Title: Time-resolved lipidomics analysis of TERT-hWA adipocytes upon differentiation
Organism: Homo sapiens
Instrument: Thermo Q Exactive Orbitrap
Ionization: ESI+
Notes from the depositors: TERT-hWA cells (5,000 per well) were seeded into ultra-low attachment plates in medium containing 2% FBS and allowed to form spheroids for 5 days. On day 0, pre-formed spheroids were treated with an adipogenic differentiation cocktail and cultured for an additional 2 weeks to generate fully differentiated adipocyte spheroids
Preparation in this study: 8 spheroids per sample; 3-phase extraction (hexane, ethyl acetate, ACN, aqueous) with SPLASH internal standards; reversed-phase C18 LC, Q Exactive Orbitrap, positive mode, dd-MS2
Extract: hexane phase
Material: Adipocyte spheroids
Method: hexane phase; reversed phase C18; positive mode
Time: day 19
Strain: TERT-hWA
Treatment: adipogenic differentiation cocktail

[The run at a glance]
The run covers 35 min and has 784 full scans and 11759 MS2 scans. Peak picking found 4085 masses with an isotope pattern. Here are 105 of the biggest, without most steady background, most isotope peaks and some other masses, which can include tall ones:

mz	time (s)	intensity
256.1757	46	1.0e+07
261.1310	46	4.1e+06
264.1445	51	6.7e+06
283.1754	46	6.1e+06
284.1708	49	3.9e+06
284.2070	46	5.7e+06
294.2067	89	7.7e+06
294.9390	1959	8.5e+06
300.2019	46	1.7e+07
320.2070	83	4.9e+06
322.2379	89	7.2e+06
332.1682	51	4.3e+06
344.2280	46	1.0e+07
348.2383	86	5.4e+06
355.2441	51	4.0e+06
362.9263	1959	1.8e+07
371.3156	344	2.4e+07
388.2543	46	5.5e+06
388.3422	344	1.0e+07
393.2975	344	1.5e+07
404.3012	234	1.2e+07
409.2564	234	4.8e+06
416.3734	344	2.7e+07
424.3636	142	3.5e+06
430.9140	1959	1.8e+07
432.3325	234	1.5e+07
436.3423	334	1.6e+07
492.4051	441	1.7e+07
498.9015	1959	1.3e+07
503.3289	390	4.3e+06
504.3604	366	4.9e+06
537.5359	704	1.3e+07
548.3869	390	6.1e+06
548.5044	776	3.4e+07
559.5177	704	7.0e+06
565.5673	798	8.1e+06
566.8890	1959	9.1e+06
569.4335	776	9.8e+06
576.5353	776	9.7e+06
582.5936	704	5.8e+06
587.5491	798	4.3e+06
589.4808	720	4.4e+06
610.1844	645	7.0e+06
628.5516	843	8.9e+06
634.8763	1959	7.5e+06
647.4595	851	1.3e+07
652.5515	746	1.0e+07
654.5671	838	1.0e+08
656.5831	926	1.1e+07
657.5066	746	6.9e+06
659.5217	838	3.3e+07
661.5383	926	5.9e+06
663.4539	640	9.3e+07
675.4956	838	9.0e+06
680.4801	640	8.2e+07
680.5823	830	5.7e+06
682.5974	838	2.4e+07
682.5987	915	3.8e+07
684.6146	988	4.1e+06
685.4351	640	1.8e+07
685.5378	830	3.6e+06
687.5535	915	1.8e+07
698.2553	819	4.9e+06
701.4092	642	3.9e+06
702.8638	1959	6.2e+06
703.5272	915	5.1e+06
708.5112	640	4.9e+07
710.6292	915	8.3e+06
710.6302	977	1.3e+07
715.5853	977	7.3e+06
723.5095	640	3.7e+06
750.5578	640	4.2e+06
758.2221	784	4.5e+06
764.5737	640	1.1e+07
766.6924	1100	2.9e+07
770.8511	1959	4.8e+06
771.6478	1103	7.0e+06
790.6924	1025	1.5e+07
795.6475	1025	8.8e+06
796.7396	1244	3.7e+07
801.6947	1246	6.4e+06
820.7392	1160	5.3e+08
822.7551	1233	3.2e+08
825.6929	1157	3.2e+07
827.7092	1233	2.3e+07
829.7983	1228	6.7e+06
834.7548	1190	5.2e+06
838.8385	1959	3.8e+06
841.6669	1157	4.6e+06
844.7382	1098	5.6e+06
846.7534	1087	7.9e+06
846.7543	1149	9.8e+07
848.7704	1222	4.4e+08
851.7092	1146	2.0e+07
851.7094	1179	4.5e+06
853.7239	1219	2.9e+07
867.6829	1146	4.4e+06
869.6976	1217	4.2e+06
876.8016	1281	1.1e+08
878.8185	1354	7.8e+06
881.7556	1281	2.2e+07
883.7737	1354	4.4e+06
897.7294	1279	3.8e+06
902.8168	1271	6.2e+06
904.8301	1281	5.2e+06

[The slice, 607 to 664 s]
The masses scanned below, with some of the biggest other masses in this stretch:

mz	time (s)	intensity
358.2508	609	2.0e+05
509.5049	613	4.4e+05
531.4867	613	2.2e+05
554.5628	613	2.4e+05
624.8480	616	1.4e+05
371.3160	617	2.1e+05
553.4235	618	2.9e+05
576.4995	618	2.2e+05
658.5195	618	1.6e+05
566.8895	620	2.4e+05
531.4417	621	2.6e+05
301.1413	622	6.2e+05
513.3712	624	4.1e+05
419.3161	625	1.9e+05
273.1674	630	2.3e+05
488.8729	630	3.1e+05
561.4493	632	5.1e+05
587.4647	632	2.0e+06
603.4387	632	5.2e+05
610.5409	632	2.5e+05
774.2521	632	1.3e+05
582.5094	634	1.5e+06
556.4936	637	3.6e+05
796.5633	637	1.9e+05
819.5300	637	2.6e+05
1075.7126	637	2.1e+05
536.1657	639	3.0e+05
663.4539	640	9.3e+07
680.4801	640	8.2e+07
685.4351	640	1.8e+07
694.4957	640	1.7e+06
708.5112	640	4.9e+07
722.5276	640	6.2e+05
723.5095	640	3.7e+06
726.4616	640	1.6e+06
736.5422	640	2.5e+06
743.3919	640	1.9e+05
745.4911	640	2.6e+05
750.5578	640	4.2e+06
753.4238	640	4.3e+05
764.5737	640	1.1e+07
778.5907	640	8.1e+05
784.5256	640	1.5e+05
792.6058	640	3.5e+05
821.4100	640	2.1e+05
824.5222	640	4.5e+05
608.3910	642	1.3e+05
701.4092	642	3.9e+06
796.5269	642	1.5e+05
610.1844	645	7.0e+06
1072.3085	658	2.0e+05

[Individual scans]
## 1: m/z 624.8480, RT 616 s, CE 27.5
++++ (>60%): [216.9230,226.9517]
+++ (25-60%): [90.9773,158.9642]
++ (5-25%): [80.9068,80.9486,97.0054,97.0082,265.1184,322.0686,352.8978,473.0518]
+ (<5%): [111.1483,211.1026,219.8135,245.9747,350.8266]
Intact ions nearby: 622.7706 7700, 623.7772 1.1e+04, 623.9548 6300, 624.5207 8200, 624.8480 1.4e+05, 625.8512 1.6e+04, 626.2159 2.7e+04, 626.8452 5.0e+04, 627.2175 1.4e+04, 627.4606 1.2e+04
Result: Likely inorganic or metal-containing ion. Confidence 0.80.

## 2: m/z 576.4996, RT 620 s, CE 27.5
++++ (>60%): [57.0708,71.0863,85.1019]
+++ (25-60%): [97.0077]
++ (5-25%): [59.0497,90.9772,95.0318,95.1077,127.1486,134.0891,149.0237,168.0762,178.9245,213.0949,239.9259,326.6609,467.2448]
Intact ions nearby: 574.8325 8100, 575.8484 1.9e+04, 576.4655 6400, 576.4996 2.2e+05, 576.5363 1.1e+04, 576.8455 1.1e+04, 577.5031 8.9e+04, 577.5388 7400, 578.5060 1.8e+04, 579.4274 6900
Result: Tentative composition C36H66NO4+. Confidence 0.57.
Peaks: 149.0237: C8H5O3+; 127.1486: C9H19+; 85.1019: C6H13+; 71.0863: C5H11+; 59.0497: C3H7O+; 57.0708: C4H9+
Structure candidates for C36H62O4 [M+NH4]+, most likely first: bis(12-methyltridecyl) benzene-1,2-dicarboxylate, CC(C)CCCCCCCCCCCOC(=O)c1ccccc1C(=O)OCCCCCCCCCCCC(C)C: 0.06; bis(2-ethyldodecyl) benzene-1,2-dicarboxylate, CCCCCCCCCCC(CC)COC(=O)c1ccccc1C(=O)OCC(CC)CCCCCCCCCC: 0.04; something else: 0.90

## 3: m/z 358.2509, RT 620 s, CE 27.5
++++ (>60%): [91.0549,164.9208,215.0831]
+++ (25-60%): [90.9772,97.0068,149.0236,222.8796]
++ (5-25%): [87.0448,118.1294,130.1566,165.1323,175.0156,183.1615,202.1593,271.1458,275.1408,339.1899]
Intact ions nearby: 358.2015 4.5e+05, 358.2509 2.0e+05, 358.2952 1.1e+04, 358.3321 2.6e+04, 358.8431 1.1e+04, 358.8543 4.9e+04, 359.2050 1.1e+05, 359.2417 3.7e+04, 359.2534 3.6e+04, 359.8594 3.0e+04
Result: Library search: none. Formula: undetermined. Fragments with one fitting formula: 91.0549 C7H7+, 87.0448 C4H7O2+. Commonly read as 91.0549 (benzyl or tropylium), though other structures fit. The spectrum may be mixed.

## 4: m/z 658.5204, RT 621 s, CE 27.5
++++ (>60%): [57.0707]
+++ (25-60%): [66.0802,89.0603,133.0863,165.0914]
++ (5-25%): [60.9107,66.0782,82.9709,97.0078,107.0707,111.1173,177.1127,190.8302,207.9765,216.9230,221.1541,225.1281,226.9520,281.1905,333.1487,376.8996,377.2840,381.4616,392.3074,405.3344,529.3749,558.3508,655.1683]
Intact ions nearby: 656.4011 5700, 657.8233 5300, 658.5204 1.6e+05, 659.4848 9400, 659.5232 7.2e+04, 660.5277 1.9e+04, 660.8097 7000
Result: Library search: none. Formula: undetermined. Fragments with one fitting formula: 133.0863 C6H13O3+, 111.1173 C8H15+, 107.0707 C4H11O3+, 89.0603 C4H9O2+. Commonly read as 133.0863 (polyethylene glycol unit), 89.0603 (polyethylene glycol unit), though other structures fit.

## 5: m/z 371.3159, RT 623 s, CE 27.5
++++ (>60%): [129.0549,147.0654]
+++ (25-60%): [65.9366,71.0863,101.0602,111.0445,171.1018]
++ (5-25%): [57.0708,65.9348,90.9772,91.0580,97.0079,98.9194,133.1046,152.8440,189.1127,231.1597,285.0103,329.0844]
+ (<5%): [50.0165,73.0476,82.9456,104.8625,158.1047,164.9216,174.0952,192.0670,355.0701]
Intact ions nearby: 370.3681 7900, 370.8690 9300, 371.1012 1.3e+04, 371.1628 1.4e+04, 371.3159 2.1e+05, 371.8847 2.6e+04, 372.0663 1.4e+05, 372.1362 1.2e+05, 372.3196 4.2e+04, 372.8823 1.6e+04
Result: [M+H]+ of C22H42O4; best candidate, uncertain: Di(2-ethylhexyl) adipate, CCCCC(CC)COC(=O)CCCCC(=O)OCC(CC)CCCC. Confidence 0.64. Class: Fatty Acyls.
Peaks: 231.1597: C12H23O4+; 189.1127: C9H17O4+; 171.1018: C9H15O3+; 147.0654: C6H11O4+; 129.0549: C6H9O3+; 111.0445: C6H7O2+; 101.0602: C5H9O2+; 71.0863: C5H11+; 57.0708: C4H9+
Structure candidates for C22H42O4 [M+H]+, most likely first: Di(2-ethylhexyl) adipate, CCCCC(CC)COC(=O)CCCCC(=O)OCC(CC)CCCC: 0.64; Dioctyl adipate, CCCCCCCCOC(=O)CCCCC(=O)OCCCCCCCC: 0.08; something else: 0.28

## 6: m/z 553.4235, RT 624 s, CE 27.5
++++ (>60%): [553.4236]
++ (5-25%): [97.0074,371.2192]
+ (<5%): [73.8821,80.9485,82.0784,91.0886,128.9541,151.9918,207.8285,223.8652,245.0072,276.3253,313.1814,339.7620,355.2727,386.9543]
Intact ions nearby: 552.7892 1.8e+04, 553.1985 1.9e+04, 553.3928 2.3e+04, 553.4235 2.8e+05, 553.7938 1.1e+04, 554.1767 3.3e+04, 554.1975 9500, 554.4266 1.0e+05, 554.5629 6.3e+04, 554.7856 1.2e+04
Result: Tentative composition C34H58NaO4+. This ion alone may not settle the call.

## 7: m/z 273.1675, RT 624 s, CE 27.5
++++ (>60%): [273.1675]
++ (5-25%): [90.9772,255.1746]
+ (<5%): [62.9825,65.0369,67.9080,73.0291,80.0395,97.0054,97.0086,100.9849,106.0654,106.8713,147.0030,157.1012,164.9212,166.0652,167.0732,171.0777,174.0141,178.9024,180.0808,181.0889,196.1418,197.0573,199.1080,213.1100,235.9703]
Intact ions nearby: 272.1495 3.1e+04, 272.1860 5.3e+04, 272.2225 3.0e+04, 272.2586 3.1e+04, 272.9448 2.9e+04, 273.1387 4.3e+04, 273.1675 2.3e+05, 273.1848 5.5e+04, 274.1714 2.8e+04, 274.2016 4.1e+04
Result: Composition C12H26NaO5+; not identified further. This ion alone may not settle the call.

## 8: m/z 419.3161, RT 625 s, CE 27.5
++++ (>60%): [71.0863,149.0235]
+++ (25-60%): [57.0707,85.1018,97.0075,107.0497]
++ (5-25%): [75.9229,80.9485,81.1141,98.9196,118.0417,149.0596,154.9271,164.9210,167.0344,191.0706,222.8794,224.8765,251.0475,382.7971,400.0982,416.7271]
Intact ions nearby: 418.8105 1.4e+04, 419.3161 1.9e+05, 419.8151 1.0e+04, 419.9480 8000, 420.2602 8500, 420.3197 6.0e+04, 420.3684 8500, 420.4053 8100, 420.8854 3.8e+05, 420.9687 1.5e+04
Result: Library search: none. Formula: undetermined. Fragments with one fitting formula: 107.0497 C7H7O+, 85.1018 C6H13+, 71.0863 C5H11+.

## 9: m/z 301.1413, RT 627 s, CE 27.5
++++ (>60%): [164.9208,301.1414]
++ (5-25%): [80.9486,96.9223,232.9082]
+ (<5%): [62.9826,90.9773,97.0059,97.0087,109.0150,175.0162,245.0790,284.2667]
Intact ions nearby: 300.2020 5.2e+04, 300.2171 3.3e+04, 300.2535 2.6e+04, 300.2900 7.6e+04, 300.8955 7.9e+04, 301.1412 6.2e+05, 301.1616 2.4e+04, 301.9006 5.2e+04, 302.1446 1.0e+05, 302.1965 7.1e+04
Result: Composition C16H22NaO4+; not identified further. This ion alone may not settle the call. Some main peaks are unassigned, so the spectrum may be mixed.

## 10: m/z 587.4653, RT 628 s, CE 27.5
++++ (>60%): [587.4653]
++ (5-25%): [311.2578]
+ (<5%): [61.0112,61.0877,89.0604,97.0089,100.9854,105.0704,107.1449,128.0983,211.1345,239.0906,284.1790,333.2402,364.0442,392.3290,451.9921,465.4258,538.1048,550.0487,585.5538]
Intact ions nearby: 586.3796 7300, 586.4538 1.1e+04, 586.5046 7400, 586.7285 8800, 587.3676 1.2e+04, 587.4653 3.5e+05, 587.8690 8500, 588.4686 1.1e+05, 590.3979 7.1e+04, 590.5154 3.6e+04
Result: Likely formula C35H64O5 ([M+Na]+, ion C35H64NaO5+). Confidence 0.91. Class: Glycerolipids. This scan alone may not settle the call.
Peaks: 587.4653: C35H64NaO5+ (precursor); 392.3290: C25H44O3+•; 333.2402: C19H34NaO3+; 311.2578: C17H36NaO3+; 239.0906: C10H16NaO5+; 211.1345: C12H19O3+; 105.0704: C8H9+

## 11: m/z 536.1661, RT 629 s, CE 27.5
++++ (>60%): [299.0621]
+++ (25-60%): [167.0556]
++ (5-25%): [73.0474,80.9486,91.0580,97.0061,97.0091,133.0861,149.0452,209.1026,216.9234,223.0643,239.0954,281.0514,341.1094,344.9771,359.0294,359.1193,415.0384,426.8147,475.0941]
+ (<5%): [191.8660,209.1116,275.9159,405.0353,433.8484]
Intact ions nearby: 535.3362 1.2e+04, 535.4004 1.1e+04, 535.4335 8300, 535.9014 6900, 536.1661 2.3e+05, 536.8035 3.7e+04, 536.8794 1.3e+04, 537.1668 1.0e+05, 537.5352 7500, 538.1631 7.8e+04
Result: Likely siloxane background ion. Confidence 0.95.

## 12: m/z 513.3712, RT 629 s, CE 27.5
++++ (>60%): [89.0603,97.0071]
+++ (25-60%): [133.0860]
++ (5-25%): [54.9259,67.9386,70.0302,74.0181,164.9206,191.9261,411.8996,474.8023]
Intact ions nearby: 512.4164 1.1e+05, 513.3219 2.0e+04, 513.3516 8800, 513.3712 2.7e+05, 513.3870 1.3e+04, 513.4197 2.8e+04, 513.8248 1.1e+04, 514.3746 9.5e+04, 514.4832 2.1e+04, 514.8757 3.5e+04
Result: Tentative composition C31H54KO3+. This ion alone may not settle the call. Some main peaks are unassigned, so the spectrum may be mixed.

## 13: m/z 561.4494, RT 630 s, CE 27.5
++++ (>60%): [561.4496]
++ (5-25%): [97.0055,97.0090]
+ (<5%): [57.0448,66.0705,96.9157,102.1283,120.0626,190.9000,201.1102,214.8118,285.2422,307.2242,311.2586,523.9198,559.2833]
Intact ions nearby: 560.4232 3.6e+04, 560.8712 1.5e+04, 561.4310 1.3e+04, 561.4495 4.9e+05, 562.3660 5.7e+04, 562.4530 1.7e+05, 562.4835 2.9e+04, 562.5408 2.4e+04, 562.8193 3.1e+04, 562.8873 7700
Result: Composition C33H62NaO5+; not identified further. This ion alone may not settle the call.

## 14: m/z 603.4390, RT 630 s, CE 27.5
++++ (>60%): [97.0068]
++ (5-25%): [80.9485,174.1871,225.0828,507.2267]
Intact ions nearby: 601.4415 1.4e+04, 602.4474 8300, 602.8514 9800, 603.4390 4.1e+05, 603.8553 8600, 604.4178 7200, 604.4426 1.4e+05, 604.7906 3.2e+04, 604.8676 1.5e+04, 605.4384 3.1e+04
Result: Elutes with scan 10, and the two masses fit one molecule, C35H64O5, as [M+Na]+ there and [M+K]+ here. The ion is then C35H64KO5+.

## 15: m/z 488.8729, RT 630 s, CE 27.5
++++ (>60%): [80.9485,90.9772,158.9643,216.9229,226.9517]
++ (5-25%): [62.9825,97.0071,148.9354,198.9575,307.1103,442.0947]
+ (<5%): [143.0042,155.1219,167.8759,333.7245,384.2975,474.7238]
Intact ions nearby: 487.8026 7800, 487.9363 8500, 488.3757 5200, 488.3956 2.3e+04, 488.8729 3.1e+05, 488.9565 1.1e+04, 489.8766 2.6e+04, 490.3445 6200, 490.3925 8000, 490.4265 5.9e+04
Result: Likely inorganic or metal-containing ion. Confidence 0.80.

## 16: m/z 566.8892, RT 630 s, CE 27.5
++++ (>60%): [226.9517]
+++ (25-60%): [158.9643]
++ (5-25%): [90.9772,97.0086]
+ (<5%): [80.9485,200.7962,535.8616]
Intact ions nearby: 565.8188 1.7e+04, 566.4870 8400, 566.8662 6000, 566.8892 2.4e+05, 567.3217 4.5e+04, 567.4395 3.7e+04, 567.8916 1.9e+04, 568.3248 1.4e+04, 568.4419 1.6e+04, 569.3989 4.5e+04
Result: Likely salt cluster ion. Confidence 0.80.

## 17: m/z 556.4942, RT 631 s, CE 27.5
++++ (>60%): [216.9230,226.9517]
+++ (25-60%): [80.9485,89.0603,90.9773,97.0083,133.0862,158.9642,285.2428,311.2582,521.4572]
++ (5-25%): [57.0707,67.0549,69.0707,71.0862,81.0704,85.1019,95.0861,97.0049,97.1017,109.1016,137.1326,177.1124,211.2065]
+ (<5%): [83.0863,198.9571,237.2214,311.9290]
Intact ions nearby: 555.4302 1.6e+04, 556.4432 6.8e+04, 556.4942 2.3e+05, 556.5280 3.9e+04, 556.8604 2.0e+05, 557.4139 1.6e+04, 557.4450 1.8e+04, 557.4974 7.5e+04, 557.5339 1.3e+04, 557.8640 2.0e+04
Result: Composition C33H66NO5+; not identified further. Some main peaks are unassigned, so the spectrum may be mixed. The spectrum may be mixed.

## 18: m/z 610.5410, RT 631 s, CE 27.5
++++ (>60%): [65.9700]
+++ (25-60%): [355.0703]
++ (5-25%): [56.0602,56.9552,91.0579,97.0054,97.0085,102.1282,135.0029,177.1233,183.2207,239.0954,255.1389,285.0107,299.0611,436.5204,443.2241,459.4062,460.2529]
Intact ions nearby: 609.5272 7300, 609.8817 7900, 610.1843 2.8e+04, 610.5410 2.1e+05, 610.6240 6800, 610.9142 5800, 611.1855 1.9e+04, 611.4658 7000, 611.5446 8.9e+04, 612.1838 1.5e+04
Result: Likely siloxane background ion. This scan alone may not settle the call. Confidence 0.93.

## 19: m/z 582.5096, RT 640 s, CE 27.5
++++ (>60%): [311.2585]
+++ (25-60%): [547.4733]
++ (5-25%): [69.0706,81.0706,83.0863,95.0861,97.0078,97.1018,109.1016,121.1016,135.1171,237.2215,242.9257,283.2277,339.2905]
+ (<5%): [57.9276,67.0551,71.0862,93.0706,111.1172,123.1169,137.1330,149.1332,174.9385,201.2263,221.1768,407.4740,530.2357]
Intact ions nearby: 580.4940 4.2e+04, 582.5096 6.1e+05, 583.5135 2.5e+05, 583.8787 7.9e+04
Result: This mass peaks at the same time as that of scan 10, and the two masses fit one molecule, C35H64O5, as [M+Na]+ there and [M+NH4]+ here. DG 16:1_16:1, C35H64O5, [M+NH4]+; diacylglycerol by its class-specific fragments.
Peaks: 547.4733: C35H63O4+ (H2O + NH3 lost); 339.2905: C21H39O3+; 311.2585: C19H35O3+; 283.2277: C17H31O3+; 237.2215: C16H29O+; 137.1330: C10H17+; 135.1171: C10H15+; 121.1016: C9H13+; 109.1016: C8H13+; 97.1018: C7H13+; 95.0861: C7H11+; 83.0863: C6H11+; 81.0706: C6H9+; 69.0706: C5H9+; 67.0551: C5H7+

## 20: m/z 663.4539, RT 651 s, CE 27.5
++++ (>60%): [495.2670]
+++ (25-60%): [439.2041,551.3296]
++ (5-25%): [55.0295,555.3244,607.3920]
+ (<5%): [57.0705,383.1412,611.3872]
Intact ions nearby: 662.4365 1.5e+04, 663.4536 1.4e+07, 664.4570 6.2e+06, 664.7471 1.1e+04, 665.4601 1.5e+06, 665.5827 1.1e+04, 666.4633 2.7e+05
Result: Tris(2,4-di-tert-butylphenyl)phosphate, C42H63O4P, [M+H]+, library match (level 2). SMILES CC(C)(C)c1ccc(OP(=O)(Oc2ccc(C(C)(C)C)cc2C(C)(C)C)Oc2ccc(C(C)(C)C)cc2C(C)(C)C)c(C(C)(C)C)c1. Belongs to Organic phosphoric acids and derivatives.
Peaks: 607.3920: C38H56O4P+ (C4H8 lost); 551.3296: C34H48O4P+; 495.2670: C30H40O4P+; 439.2041: C26H32O4P+; 383.1412: C22H24O4P+

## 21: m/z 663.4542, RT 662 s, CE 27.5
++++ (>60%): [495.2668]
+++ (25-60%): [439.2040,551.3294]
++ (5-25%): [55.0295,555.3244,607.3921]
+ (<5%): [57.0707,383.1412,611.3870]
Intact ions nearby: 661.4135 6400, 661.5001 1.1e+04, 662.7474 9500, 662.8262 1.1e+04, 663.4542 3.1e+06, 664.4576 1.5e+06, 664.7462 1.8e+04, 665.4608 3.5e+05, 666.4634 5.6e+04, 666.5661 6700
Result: Tris(2,4-di-tert-butylphenyl)phosphate, C42H63O4P, [M+H]+, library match (level 2). SMILES CC(C)(C)c1ccc(OP(=O)(Oc2ccc(C(C)(C)C)cc2C(C)(C)C)Oc2ccc(C(C)(C)C)cc2C(C)(C)C)c(C(C)(C)C)c1. Compound class: Organic acids and derivatives / Organic phosphoric acids and derivatives.
Peaks: 607.3921: C38H56O4P+ (C4H8 lost); 551.3294: C34H48O4P+; 495.2668: C30H40O4P+; 439.2040: C26H32O4P+; 383.1412: C22H24O4P+

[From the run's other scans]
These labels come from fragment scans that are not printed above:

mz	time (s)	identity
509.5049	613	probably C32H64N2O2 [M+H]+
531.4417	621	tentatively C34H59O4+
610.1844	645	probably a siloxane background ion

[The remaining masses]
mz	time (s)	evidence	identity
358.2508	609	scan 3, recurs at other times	unknown (perhaps background, or a peak's tail)
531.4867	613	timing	probably [M+Na]+ of the molecule that gives 509.5049 (C32H64N2O2)
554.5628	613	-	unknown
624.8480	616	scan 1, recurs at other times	probably an inorganic or metal-containing ion (perhaps background, or a peak's tail)
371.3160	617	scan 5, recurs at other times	tentatively Di(2-ethylhexyl) adipate, C22H42O4 [M+H]+, usually a lab contaminant (perhaps background, or a peak's tail)
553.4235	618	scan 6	tentatively C34H58NaO4+
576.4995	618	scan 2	tentatively C36H66NO4+
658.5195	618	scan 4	unknown
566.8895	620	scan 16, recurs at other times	probably a salt cluster ion (perhaps background, or a peak's tail)
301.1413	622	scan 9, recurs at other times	probably C16H22NaO4+ (the spectrum may be mixed) (perhaps background, or a peak's tail)
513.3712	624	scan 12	tentatively C31H54KO3+ (the spectrum may be mixed)
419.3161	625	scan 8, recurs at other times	unknown (perhaps background, or a peak's tail)
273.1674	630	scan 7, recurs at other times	probably C12H26NaO5+ (perhaps background, or a peak's tail)
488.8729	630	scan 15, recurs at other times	probably an inorganic or metal-containing ion (perhaps background, or a peak's tail)
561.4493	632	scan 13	probably C33H62NaO5+
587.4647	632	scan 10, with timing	probably [M+Na]+ of the molecule that gives 582.5094 (DG 16:1_16:1)
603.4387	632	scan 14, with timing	probably [M+K]+ of the molecule that gives 582.5094 (DG 16:1_16:1)
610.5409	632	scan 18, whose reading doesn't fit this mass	unknown
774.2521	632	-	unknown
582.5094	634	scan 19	DG 16:1_16:1, C35H64O5 [M+NH4]+
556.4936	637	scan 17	probably C33H66NO5+ (the spectrum may be mixed)
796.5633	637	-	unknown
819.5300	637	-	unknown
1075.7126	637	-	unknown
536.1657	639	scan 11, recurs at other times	probably a siloxane background ion (perhaps background, or a peak's tail)
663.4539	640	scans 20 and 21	putatively Tris(2,4-di-tert-butylphenyl)phosphate, C42H63O4P [M+H]+, usually a lab contaminant
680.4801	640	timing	probably [M+NH4]+ of the molecule that gives 663.4539 (putatively Tris(2,4-di-tert-butylphenyl)phosphate), usually a lab contaminant
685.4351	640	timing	probably [M+Na]+ of the molecule that gives 663.4539 (putatively Tris(2,4-di-tert-butylphenyl)phosphate), usually a lab contaminant
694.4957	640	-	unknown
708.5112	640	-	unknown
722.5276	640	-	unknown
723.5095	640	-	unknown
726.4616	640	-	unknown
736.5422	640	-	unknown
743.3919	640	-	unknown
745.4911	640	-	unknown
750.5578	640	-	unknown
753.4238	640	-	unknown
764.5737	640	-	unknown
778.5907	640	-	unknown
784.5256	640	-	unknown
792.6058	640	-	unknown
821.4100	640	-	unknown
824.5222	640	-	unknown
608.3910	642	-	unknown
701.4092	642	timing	probably [M+K]+ of the molecule that gives 663.4539 (putatively Tris(2,4-di-tert-butylphenyl)phosphate), usually a lab contaminant
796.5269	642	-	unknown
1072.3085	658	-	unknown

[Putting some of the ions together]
- At 613 s, 2 masses probably come from one molecule, C32H64N2O2: 509.5049 [M+H]+ and 531.4867 [M+Na]+.
- At 634 s, 3 masses probably come from one molecule, DG 16:1_16:1 (C35H64O5): 582.5094 [M+NH4]+, 587.4647 [M+Na]+ and 603.4387 [M+K]+.
- At 640 s, 4 masses probably come from one molecule, putatively Tris(2,4-di-tert-butylphenyl)phosphate (C42H63O4P), usually a lab contaminant: 663.4539 [M+H]+, 685.4351 [M+Na]+, 680.4801 [M+NH4]+ and 701.4092 [M+K]+.